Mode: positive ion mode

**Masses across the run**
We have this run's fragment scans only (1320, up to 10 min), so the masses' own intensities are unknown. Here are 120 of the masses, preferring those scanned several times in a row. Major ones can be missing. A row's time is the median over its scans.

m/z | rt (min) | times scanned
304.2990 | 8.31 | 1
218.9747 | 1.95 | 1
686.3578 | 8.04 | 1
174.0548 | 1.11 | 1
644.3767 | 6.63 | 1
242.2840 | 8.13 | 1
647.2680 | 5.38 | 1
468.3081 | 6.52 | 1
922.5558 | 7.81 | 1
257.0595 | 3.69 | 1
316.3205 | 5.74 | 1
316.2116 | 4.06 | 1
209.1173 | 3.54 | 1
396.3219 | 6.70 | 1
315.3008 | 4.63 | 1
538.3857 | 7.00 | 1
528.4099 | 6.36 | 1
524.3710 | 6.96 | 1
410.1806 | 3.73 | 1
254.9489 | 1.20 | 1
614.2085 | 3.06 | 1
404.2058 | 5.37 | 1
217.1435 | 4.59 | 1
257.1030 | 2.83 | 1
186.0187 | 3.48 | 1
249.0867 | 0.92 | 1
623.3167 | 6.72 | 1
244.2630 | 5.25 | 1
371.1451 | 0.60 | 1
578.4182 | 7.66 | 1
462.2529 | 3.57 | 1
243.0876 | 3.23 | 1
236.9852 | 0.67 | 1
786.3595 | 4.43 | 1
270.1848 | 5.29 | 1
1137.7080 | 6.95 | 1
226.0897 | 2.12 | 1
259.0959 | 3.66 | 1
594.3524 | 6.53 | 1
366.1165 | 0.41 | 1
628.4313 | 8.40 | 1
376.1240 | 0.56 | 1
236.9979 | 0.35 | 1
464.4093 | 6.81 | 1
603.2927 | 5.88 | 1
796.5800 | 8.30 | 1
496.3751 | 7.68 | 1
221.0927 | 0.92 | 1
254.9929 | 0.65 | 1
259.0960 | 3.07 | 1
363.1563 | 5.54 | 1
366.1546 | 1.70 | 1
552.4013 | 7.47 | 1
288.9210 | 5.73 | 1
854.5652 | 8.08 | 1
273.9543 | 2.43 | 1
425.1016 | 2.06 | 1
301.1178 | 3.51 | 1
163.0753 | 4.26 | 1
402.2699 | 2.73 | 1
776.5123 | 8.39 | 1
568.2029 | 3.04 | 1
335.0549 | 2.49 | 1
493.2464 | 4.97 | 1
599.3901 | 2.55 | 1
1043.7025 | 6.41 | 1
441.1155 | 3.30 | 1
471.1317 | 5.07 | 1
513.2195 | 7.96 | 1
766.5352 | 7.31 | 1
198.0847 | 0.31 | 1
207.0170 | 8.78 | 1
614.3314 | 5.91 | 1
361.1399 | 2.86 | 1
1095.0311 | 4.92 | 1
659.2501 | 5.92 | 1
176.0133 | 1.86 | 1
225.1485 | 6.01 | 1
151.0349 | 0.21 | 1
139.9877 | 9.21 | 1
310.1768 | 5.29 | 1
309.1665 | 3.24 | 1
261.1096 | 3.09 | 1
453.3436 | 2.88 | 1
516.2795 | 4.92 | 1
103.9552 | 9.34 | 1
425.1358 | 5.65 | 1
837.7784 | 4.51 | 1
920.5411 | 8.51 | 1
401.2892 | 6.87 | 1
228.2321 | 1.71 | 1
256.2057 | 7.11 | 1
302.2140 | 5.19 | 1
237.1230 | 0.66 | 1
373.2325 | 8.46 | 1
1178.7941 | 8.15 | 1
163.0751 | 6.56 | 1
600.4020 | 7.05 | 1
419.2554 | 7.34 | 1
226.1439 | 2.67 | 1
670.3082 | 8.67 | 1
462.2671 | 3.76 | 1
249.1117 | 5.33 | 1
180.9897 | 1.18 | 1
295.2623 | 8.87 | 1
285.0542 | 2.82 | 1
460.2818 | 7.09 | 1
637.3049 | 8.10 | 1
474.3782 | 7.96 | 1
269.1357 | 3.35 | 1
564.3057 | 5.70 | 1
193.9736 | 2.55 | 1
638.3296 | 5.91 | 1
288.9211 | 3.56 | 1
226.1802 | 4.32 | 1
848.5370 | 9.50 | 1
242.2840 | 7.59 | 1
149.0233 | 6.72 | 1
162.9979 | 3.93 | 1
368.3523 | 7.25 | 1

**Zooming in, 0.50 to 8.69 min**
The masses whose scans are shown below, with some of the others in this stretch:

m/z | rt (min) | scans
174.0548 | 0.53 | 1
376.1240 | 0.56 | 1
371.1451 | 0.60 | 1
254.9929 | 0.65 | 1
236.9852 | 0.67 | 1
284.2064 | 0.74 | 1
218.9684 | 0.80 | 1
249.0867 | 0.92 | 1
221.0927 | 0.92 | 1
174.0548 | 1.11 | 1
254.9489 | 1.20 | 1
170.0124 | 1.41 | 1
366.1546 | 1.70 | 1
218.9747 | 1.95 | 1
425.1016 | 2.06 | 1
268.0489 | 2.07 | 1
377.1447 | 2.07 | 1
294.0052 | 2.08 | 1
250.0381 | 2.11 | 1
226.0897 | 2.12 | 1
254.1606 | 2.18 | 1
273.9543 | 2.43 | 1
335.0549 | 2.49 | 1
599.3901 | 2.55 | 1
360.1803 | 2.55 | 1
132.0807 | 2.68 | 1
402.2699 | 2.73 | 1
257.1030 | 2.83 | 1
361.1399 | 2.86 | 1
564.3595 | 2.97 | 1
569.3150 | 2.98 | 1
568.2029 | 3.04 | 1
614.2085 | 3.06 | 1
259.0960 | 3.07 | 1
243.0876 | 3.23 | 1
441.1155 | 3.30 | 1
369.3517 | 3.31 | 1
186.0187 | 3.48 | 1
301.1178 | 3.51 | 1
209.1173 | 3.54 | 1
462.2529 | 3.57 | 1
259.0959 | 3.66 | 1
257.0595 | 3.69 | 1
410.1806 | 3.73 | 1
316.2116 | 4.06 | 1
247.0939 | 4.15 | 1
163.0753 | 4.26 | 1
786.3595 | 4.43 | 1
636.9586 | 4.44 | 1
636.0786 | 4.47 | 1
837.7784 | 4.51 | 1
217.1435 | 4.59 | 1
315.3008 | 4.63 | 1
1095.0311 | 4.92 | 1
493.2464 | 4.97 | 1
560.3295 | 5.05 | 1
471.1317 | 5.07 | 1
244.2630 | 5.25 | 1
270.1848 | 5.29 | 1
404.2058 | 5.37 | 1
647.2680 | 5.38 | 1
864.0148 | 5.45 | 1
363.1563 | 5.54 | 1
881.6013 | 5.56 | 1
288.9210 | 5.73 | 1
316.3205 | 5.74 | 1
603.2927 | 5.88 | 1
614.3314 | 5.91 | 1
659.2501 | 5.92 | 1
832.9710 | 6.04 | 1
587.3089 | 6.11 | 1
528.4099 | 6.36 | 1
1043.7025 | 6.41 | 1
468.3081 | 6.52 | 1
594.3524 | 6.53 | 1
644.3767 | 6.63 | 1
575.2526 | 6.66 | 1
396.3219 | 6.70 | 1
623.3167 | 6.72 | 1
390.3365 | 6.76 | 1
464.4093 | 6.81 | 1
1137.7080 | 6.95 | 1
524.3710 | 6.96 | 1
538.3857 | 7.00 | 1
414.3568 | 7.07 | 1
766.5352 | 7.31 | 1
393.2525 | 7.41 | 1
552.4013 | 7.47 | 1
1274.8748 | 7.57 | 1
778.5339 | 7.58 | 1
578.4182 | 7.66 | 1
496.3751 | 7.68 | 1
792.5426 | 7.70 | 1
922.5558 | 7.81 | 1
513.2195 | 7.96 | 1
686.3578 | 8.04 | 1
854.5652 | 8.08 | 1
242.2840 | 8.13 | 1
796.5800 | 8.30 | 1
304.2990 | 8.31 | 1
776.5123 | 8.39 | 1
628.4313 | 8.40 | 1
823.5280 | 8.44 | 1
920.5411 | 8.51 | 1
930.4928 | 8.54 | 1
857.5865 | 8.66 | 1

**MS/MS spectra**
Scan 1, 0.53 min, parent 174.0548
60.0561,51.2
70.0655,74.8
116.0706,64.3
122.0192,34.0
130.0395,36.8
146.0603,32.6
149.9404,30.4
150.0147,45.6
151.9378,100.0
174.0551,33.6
Tentative composition C10H8NO2+. Some main peaks are unassigned, so the spectrum may be mixed.

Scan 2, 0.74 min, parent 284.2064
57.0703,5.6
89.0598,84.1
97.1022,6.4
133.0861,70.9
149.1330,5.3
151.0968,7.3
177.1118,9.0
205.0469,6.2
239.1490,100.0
[M+NH4]+ of C12H26O6; best candidate, uncertain: 3,6,9,12,15-Pentaoxaheptadecan-1-ol, CCOCCOCCOCCOCCOCCO. Likely class: Organooxygen compounds.
Chance of each structure for C12H26O6 [M+NH4]+: 3,6,9,12,15-Pentaoxaheptadecan-1-ol, CCOCCOCCOCCOCCOCCO: 0.54 | other: 0.46
Fragment ions: 239.1490: C10H23O6+ (loss of C2H7N) | 151.0968: C6H15O4+ | 149.1330: C11H17+ | 133.0861: C6H13O3+ | 89.0598: C4H9O2+ | 57.0703: C4H9+

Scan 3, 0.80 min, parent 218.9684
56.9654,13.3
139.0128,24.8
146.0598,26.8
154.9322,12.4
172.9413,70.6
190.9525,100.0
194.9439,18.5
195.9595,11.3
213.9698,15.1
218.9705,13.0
Likely inorganic or metal-containing ion.

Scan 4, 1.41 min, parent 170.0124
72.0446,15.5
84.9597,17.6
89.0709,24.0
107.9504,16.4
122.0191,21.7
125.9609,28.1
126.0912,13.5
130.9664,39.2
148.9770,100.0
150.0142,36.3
Small ions: 72.0446 C3H6NO+. No confident formula. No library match.

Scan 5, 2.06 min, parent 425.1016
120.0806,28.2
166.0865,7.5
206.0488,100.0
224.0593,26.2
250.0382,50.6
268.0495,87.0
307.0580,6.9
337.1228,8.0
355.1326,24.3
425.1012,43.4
Small ions: 120.0806 C8H10N+. Commonly read as 120.0806 (phenylalanine immonium), though other structures fit. Tentative formulas, best first: C18H21N2O8S+, score 0.17. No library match.

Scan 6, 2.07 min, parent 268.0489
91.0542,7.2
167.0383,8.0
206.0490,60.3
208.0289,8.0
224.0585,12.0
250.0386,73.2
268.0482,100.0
Tentative composition C5H16N3NaO4PS+.
Fragment ions: 268.0482: C5H16N3NaO4PS+ (precursor) | 250.0386: C5H14N3NaO3PS+ (loss of H2O)

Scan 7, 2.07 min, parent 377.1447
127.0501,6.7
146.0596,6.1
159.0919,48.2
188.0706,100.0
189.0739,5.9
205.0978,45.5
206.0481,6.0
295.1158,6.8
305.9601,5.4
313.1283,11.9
Likely NC(CC(=O)O)C(=O)NCC(=O)NC(Cc1c[nH]c2ccccc12)C(=O)O or a close isomer (C17H20N4O6, [M+H]+).
Fragment ions: 313.1283: C16H17N4O3+ (loss of CH2O2 + H2O) | 205.0978: C11H13N2O2+ | 188.0706: C11H10NO2+ | 159.0919: C10H11N2+ | 146.0596: C9H8NO+ | 127.0501: C5H7N2O2+

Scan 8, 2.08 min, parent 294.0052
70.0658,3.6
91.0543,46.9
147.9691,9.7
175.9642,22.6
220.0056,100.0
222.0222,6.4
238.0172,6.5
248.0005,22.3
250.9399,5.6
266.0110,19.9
Precursor loses CO to 266.0110, CH2O2 to 248.0005, C2H2O3 to 220.0056. Tentative formulas, best first: C12H8NO6S+, score 0.54. If right, neutral C12H7NO6S, [M+H]+. Assuming C12H8NO6S+: assigned ions: 266.0110 C11H8NO5S+, 248.0005 C11H6NO4S+, 238.0172 C10H8NO4S+, 222.0222 C10H8NO3S+, 220.0056 C10H6NO3S+, 175.9642 C4H2NO5S+, 147.9691 C3H2NO4S+. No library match.

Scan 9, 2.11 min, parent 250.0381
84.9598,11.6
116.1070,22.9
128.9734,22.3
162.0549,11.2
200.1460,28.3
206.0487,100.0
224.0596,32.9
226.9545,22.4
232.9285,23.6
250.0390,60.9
Precursor loses CO2 to 206.0487. No confident formula. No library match.

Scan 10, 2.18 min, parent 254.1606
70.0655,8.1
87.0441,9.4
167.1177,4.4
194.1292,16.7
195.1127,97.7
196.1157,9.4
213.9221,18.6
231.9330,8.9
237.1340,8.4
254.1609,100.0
Tentatively Verpacamide A, NC(N)=NCCCC1NC(=O)C2CCCN2C1=O or a related isomer (C11H19N5O2, [M+H]+).
Fragment ions: 254.1609: C11H20N5O2+ (precursor) | 237.1340: C11H17N4O2+ (loss of NH3) | 195.1127: C10H15N2O2+ (loss of CH5N3) | 194.1292: C10H16N3O+ (loss of CH4N2O) | 167.1177: C9H15N2O+ (loss of C2H5N3O) | 87.0441: C4H7O2+ | 70.0655: C4H8N+

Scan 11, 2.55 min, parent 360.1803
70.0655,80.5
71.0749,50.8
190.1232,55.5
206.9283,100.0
Tentative composition C20H26NO5+. Some main peaks are unassigned, so the spectrum may be mixed.

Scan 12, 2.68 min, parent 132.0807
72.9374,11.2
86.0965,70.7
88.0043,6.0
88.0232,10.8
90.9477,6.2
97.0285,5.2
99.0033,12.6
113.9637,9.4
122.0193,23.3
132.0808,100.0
Tentative composition C9H10N+. A better scan would help confirm this. Some main peaks are unassigned, so the spectrum may be mixed.

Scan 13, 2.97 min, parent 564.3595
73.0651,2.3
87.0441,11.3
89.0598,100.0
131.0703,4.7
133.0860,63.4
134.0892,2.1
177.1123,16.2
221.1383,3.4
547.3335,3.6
Putatively dodecaethylene glycol (C24H50O13, [M+NH4]+): OCCOCCOCCOCCOCCOCCOCCOCCOCCOCCOCCOCCO. (Organic oxygen compounds / Organooxygen compounds).
Fragment ions: 547.3335: C24H51O13+ (loss of NH3) | 221.1383: C10H21O5+ (piece *CCOCCOCCOCCOCCO) | 177.1123: C8H17O4+ (piece *CCOCCOCCOCCO) | 133.0860: C6H13O3+ (piece *CCOCCOCCO) | 131.0703: C6H11O3+ | 89.0598: C4H9O2+ (piece *CCOCCO) | 87.0441: C4H7O2+ | 73.0651: C4H9O+

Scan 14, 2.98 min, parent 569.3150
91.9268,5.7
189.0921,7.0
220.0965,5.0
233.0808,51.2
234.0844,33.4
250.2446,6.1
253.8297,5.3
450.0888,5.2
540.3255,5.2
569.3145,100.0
Appears at about the same time as scan 13, and together they fit one molecule, C24H50O13, as [M+NH4]+ there and [M+Na]+ here. That would make the ion C24H50NaO13+.

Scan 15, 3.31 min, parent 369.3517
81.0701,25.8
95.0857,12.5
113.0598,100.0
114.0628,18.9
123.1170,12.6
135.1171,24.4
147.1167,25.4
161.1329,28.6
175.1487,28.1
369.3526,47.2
Tentative composition C27H45+.
Fragment ions: 369.3526: C27H45+ (precursor) | 175.1487: C13H19+ | 161.1329: C12H17+ | 147.1167: C11H15+ | 135.1171: C10H15+ | 123.1170: C9H15+ | 95.0857: C7H11+ | 81.0701: C6H9+

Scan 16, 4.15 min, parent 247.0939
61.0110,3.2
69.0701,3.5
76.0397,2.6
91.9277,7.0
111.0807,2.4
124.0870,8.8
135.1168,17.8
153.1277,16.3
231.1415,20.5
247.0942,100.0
The ion is C12H16NaO4+. Another ion of the same compound would help confirm this.

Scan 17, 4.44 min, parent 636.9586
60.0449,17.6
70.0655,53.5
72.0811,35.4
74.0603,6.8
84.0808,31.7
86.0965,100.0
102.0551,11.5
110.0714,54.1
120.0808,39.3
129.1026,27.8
Small ions: 129.1026 C6H13N2O+, 120.0808 C8H10N+, 110.0714 C5H8N3+, 102.0551 C4H8NO2+, 86.0965 C5H12N+, 84.0808 C5H10N+, 74.0603 C3H8NO+, 72.0811 C4H10N+, 70.0655 C4H8N+, 60.0449 C2H6NO+. Commonly read as 120.0808 (phenylalanine immonium), 110.0714 (histidine immonium), 86.0965 (leucine or isoleucine immonium), though other structures fit. No confident formula. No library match.

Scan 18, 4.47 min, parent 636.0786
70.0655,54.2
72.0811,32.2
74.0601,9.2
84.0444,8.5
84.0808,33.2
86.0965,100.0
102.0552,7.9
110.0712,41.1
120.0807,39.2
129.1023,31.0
Small ions: 129.1023 C6H13N2O+, 120.0807 C8H10N+, 110.0712 C5H8N3+, 102.0552 C4H8NO2+, 86.0965 C5H12N+, 84.0808 C5H10N+, 84.0444 C4H6NO+, 74.0601 C3H8NO+, 72.0811 C4H10N+, 70.0655 C4H8N+. Commonly read as 120.0807 (phenylalanine immonium), 110.0712 (histidine immonium), 86.0965 (leucine or isoleucine immonium), though other structures fit. No confident formula. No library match.

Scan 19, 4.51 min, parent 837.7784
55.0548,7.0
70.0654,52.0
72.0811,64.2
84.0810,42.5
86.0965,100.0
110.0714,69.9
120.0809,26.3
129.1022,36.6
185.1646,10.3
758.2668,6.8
Small ions: 129.1022 C6H13N2O+, 120.0809 C8H10N+, 110.0714 C5H8N3+, 86.0965 C5H12N+, 84.0810 C5H10N+, 72.0811 C4H10N+, 70.0654 C4H8N+, 55.0548 C4H7+. Commonly read as 120.0809 (phenylalanine immonium), 110.0714 (histidine immonium), 86.0965 (leucine or isoleucine immonium), though other structures fit. No confident formula. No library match.

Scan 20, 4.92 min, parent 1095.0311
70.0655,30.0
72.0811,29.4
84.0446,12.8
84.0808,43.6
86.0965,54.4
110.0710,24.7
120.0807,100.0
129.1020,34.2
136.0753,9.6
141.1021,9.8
Small ions: 141.1021 C7H13N2O+, 129.1020 C6H13N2O+, 120.0807 C8H10N+, 110.0710 C5H8N3+, 86.0965 C5H12N+, 84.0808 C5H10N+, 84.0446 C4H6NO+, 72.0811 C4H10N+, 70.0655 C4H8N+. Commonly read as 120.0807 (phenylalanine immonium), 110.0710 (histidine immonium), 86.0965 (leucine or isoleucine immonium), though other structures fit. No confident formula. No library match.

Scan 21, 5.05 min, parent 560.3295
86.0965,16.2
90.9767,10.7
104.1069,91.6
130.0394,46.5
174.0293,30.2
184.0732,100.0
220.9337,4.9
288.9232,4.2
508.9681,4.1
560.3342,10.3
Tentative composition C26H52NNaO8P+. Another ion of the same compound would help confirm this.
Fragment ions: 560.3342: C26H52NNaO8P+ (precursor) | 174.0293: C4H10NNaO3P+ | 104.1069: C5H14NO+ | 86.0965: C5H12N+

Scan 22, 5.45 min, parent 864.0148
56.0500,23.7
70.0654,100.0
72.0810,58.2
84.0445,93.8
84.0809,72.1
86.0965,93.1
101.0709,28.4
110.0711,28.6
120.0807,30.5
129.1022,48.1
Small ions: 129.1022 C6H13N2O+, 120.0807 C8H10N+, 110.0711 C5H8N3+, 101.0709 C4H9N2O+, 86.0965 C5H12N+, 84.0809 C5H10N+, 84.0445 C4H6NO+, 72.0810 C4H10N+, 70.0654 C4H8N+, 56.0500 C3H6N+. Commonly read as 120.0807 (phenylalanine immonium), 110.0711 (histidine immonium), 86.0965 (leucine or isoleucine immonium), though other structures fit. No confident formula. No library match.

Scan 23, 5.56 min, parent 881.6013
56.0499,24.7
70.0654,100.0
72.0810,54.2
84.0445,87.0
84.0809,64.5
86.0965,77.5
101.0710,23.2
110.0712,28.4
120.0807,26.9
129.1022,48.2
Small ions: 129.1022 C6H13N2O+, 120.0807 C8H10N+, 110.0712 C5H8N3+, 101.0710 C4H9N2O+, 86.0965 C5H12N+, 84.0809 C5H10N+, 84.0445 C4H6NO+, 72.0810 C4H10N+, 70.0654 C4H8N+, 56.0499 C3H6N+. Commonly read as 120.0807 (phenylalanine immonium), 110.0712 (histidine immonium), 86.0965 (leucine or isoleucine immonium), though other structures fit. No confident formula. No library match.

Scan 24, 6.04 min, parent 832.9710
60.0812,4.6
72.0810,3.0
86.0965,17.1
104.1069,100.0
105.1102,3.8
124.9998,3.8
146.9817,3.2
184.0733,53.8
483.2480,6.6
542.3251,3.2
Small ions: 104.1069 C5H14NO+, 86.0965 C5H12N+. Commonly read as 104.1069 (choline), though other structures fit. No confident formula. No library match.

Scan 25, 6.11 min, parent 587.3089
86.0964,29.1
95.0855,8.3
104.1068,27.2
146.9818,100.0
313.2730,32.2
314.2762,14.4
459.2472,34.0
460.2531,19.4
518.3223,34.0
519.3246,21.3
Small ions: 104.1068 C5H14NO+, 95.0855 C7H11+, 86.0964 C5H12N+. Commonly read as 104.1068 (choline), though other structures fit. No confident formula. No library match.

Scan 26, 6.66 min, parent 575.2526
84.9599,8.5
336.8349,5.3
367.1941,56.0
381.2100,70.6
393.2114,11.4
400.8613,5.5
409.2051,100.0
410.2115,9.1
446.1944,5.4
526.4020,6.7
Tentative formulas, best first: C27H43O11S+, score 0.14. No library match.

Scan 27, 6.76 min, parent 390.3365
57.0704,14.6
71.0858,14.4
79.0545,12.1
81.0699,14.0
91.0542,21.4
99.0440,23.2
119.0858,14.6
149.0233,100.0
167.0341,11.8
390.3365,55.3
Tentative composition C25H44NO2+.
Fragment ions: 390.3365: C25H44NO2+ (precursor) | 119.0858: C9H11+ | 99.0440: C5H7O2+ | 91.0542: C7H7+ | 81.0699: C6H9+ | 79.0545: C6H7+ | 71.0858: C5H11+ | 57.0704: C4H9+

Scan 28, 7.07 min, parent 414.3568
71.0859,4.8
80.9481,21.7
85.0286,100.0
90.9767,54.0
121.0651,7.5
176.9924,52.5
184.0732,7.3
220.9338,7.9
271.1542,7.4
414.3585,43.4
Tentative composition C24H48NO4+.

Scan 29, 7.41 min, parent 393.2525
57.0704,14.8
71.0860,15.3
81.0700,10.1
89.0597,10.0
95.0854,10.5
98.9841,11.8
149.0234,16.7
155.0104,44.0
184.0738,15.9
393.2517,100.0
Small ions: 95.0854 C7H11+, 89.0597 C4H9O2+, 81.0700 C6H9+, 71.0860 C5H11+, 57.0704 C4H9+. Commonly read as 89.0597 (polyethylene glycol unit), though other structures fit. No confident formula. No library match.

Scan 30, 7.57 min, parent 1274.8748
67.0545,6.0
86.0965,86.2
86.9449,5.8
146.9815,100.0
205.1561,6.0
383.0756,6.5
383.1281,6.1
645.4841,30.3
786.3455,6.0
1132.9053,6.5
Small ions: 86.0965 C5H12N+, 67.0545 C5H7+. Commonly read as 86.0965 (leucine or isoleucine immonium), though other structures fit. No confident formula. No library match.

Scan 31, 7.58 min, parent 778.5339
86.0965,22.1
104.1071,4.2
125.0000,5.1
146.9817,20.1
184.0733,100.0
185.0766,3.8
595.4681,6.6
Tentative composition C42H78NNaO8P+. A better scan would help confirm this.
Fragment ions: 146.9817: C2H5NaO4P+ | 104.1071: C5H14NO+ | 86.0965: C5H12N+

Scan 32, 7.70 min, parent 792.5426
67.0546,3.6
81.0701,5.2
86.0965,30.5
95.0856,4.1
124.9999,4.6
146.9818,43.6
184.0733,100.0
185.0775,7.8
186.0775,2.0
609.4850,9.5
Small ions: 86.0965 C5H12N+, 81.0701 C6H9+. No confident formula. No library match.

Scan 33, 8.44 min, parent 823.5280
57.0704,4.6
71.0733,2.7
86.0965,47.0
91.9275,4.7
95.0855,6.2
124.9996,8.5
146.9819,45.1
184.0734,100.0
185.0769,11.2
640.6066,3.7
Small ions: 95.0855 C7H11+, 86.0965 C5H12N+. No confident formula. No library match.

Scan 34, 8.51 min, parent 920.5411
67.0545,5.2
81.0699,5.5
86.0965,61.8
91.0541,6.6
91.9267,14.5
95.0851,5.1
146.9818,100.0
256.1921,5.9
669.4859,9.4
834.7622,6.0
Small ions: 95.0851 C7H11+, 91.0541 C7H7+, 86.0965 C5H12N+, 81.0699 C6H9+, 67.0545 C5H7+. Commonly read as 86.0965 (leucine or isoleucine immonium), though other structures fit. No confident formula. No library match.

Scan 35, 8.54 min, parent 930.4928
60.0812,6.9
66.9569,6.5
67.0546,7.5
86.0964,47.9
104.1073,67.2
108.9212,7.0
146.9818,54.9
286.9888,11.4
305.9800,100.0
Small ions: 104.1073 C5H14NO+, 86.0964 C5H12N+, 67.0546 C5H7+, 60.0812 C3H10N+. Commonly read as 104.1073 (choline), 86.0964 (leucine or isoleucine immonium), though other structures fit. No confident formula. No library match.

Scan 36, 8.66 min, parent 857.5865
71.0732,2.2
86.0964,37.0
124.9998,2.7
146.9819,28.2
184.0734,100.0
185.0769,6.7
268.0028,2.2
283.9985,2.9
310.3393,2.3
Tentative composition C48H84NNaO8P+. The selected precursor is its M+1 isotope peak.

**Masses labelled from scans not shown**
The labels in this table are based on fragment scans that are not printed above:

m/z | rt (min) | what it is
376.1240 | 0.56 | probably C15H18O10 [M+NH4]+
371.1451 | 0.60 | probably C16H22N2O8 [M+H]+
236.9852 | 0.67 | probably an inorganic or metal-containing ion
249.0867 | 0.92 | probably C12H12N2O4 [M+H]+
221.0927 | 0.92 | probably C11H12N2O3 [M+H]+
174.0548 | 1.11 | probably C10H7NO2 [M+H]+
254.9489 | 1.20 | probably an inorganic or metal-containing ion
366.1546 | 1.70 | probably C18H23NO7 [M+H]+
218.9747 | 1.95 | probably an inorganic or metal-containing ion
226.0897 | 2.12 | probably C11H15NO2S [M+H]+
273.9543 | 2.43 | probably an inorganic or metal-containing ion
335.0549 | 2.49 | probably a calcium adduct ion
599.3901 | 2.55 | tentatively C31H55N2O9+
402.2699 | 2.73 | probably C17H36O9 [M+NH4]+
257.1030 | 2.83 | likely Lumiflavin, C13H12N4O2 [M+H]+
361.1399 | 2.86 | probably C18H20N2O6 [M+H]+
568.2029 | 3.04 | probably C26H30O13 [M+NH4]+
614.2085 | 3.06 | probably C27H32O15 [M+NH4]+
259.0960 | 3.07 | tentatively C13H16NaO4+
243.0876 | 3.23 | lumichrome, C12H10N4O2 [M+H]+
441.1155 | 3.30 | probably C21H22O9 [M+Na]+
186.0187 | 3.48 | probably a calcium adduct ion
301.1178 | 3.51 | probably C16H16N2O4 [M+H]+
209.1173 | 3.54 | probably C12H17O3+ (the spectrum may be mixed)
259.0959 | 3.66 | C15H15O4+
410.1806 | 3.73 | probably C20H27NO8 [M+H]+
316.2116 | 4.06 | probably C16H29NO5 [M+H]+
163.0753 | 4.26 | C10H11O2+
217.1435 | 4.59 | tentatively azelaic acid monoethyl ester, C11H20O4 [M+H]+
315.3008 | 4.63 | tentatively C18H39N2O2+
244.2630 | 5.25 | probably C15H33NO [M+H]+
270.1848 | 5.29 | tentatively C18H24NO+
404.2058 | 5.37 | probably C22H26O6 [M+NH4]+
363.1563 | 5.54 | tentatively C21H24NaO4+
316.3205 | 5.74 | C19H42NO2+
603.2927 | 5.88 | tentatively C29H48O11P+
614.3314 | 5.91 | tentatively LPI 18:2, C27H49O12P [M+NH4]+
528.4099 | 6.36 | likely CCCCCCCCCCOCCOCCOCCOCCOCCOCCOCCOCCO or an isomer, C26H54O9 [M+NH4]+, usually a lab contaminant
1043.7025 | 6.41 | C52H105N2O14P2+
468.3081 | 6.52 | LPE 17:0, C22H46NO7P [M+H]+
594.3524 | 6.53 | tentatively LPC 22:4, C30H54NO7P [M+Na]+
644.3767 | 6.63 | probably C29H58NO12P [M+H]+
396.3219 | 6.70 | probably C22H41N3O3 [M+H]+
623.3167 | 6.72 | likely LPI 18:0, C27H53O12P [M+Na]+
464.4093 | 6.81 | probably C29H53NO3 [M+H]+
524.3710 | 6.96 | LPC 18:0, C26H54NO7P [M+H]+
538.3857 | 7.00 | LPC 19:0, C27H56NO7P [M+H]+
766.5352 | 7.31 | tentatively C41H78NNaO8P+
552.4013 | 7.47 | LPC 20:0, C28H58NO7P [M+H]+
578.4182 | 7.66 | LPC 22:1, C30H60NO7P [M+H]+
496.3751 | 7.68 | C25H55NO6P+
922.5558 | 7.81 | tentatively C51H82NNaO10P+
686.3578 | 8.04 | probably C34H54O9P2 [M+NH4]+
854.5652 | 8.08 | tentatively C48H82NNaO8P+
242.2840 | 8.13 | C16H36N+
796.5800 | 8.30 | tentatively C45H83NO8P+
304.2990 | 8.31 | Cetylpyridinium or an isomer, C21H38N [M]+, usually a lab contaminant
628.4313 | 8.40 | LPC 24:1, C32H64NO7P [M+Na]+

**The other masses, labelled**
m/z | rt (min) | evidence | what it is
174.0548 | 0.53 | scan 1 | tentatively C10H8NO2+ (the spectrum may be mixed)
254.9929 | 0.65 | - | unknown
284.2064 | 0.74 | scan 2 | tentatively 3,6,9,12,15-Pentaoxaheptadecan-1-ol, C12H26O6 [M+NH4]+, usually a lab contaminant
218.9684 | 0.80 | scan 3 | probably an inorganic or metal-containing ion
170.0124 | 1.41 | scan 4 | unknown
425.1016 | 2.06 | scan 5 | unknown
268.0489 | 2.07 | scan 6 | tentatively C5H16N3NaO4PS+
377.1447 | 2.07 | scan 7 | likely NC(CC(=O)O)C(=O)NCC(=O)NC(Cc1c[nH]c2ccccc12)C(=O)O or an isomer, C17H20N4O6 [M+H]+
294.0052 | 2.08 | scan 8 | unknown
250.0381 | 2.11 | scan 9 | unknown
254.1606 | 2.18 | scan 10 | tentatively Verpacamide A or an isomer, C11H19N5O2 [M+H]+
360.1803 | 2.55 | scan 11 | tentatively C20H26NO5+ (the spectrum may be mixed)
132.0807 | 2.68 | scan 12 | tentatively C9H10N+ (the spectrum may be mixed)
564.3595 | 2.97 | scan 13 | putatively dodecaethylene glycol, C24H50O13 [M+NH4]+, usually a lab contaminant
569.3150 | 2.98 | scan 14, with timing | probably [M+Na]+ of the molecule that gives 564.3595 (putatively dodecaethylene glycol), usually a lab contaminant
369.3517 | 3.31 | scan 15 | tentatively C27H45+
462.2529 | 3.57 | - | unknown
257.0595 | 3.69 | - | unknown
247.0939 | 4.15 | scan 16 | probably C12H16NaO4+
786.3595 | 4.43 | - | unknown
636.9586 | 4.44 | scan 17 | unknown
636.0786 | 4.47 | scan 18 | unknown
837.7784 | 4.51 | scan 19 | unknown
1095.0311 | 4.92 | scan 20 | unknown
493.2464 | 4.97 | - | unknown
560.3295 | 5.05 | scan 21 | tentatively C26H52NNaO8P+
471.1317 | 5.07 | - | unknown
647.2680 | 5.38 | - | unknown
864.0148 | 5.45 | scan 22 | unknown
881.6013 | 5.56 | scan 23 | unknown
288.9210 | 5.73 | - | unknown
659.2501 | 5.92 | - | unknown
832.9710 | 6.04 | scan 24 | unknown
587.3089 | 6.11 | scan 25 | unknown
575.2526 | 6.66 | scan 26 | unknown
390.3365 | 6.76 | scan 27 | tentatively C25H44NO2+
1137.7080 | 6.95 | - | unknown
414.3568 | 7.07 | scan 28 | tentatively C24H48NO4+
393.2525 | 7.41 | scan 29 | unknown
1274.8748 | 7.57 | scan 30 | unknown
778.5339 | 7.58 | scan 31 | tentatively C42H78NNaO8P+
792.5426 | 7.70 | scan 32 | unknown
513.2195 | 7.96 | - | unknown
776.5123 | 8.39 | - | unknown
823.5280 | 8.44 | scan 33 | unknown
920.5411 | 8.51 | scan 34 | unknown
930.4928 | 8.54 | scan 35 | unknown
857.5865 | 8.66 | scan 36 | perhaps an isotope peak of C48H84NNaO8P+

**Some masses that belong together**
- At 2.97 min, 2 masses probably come from one molecule, putatively dodecaethylene glycol (C24H50O13), usually a lab contaminant: 564.3595 [M+NH4]+ and 569.3150 [M+Na]+.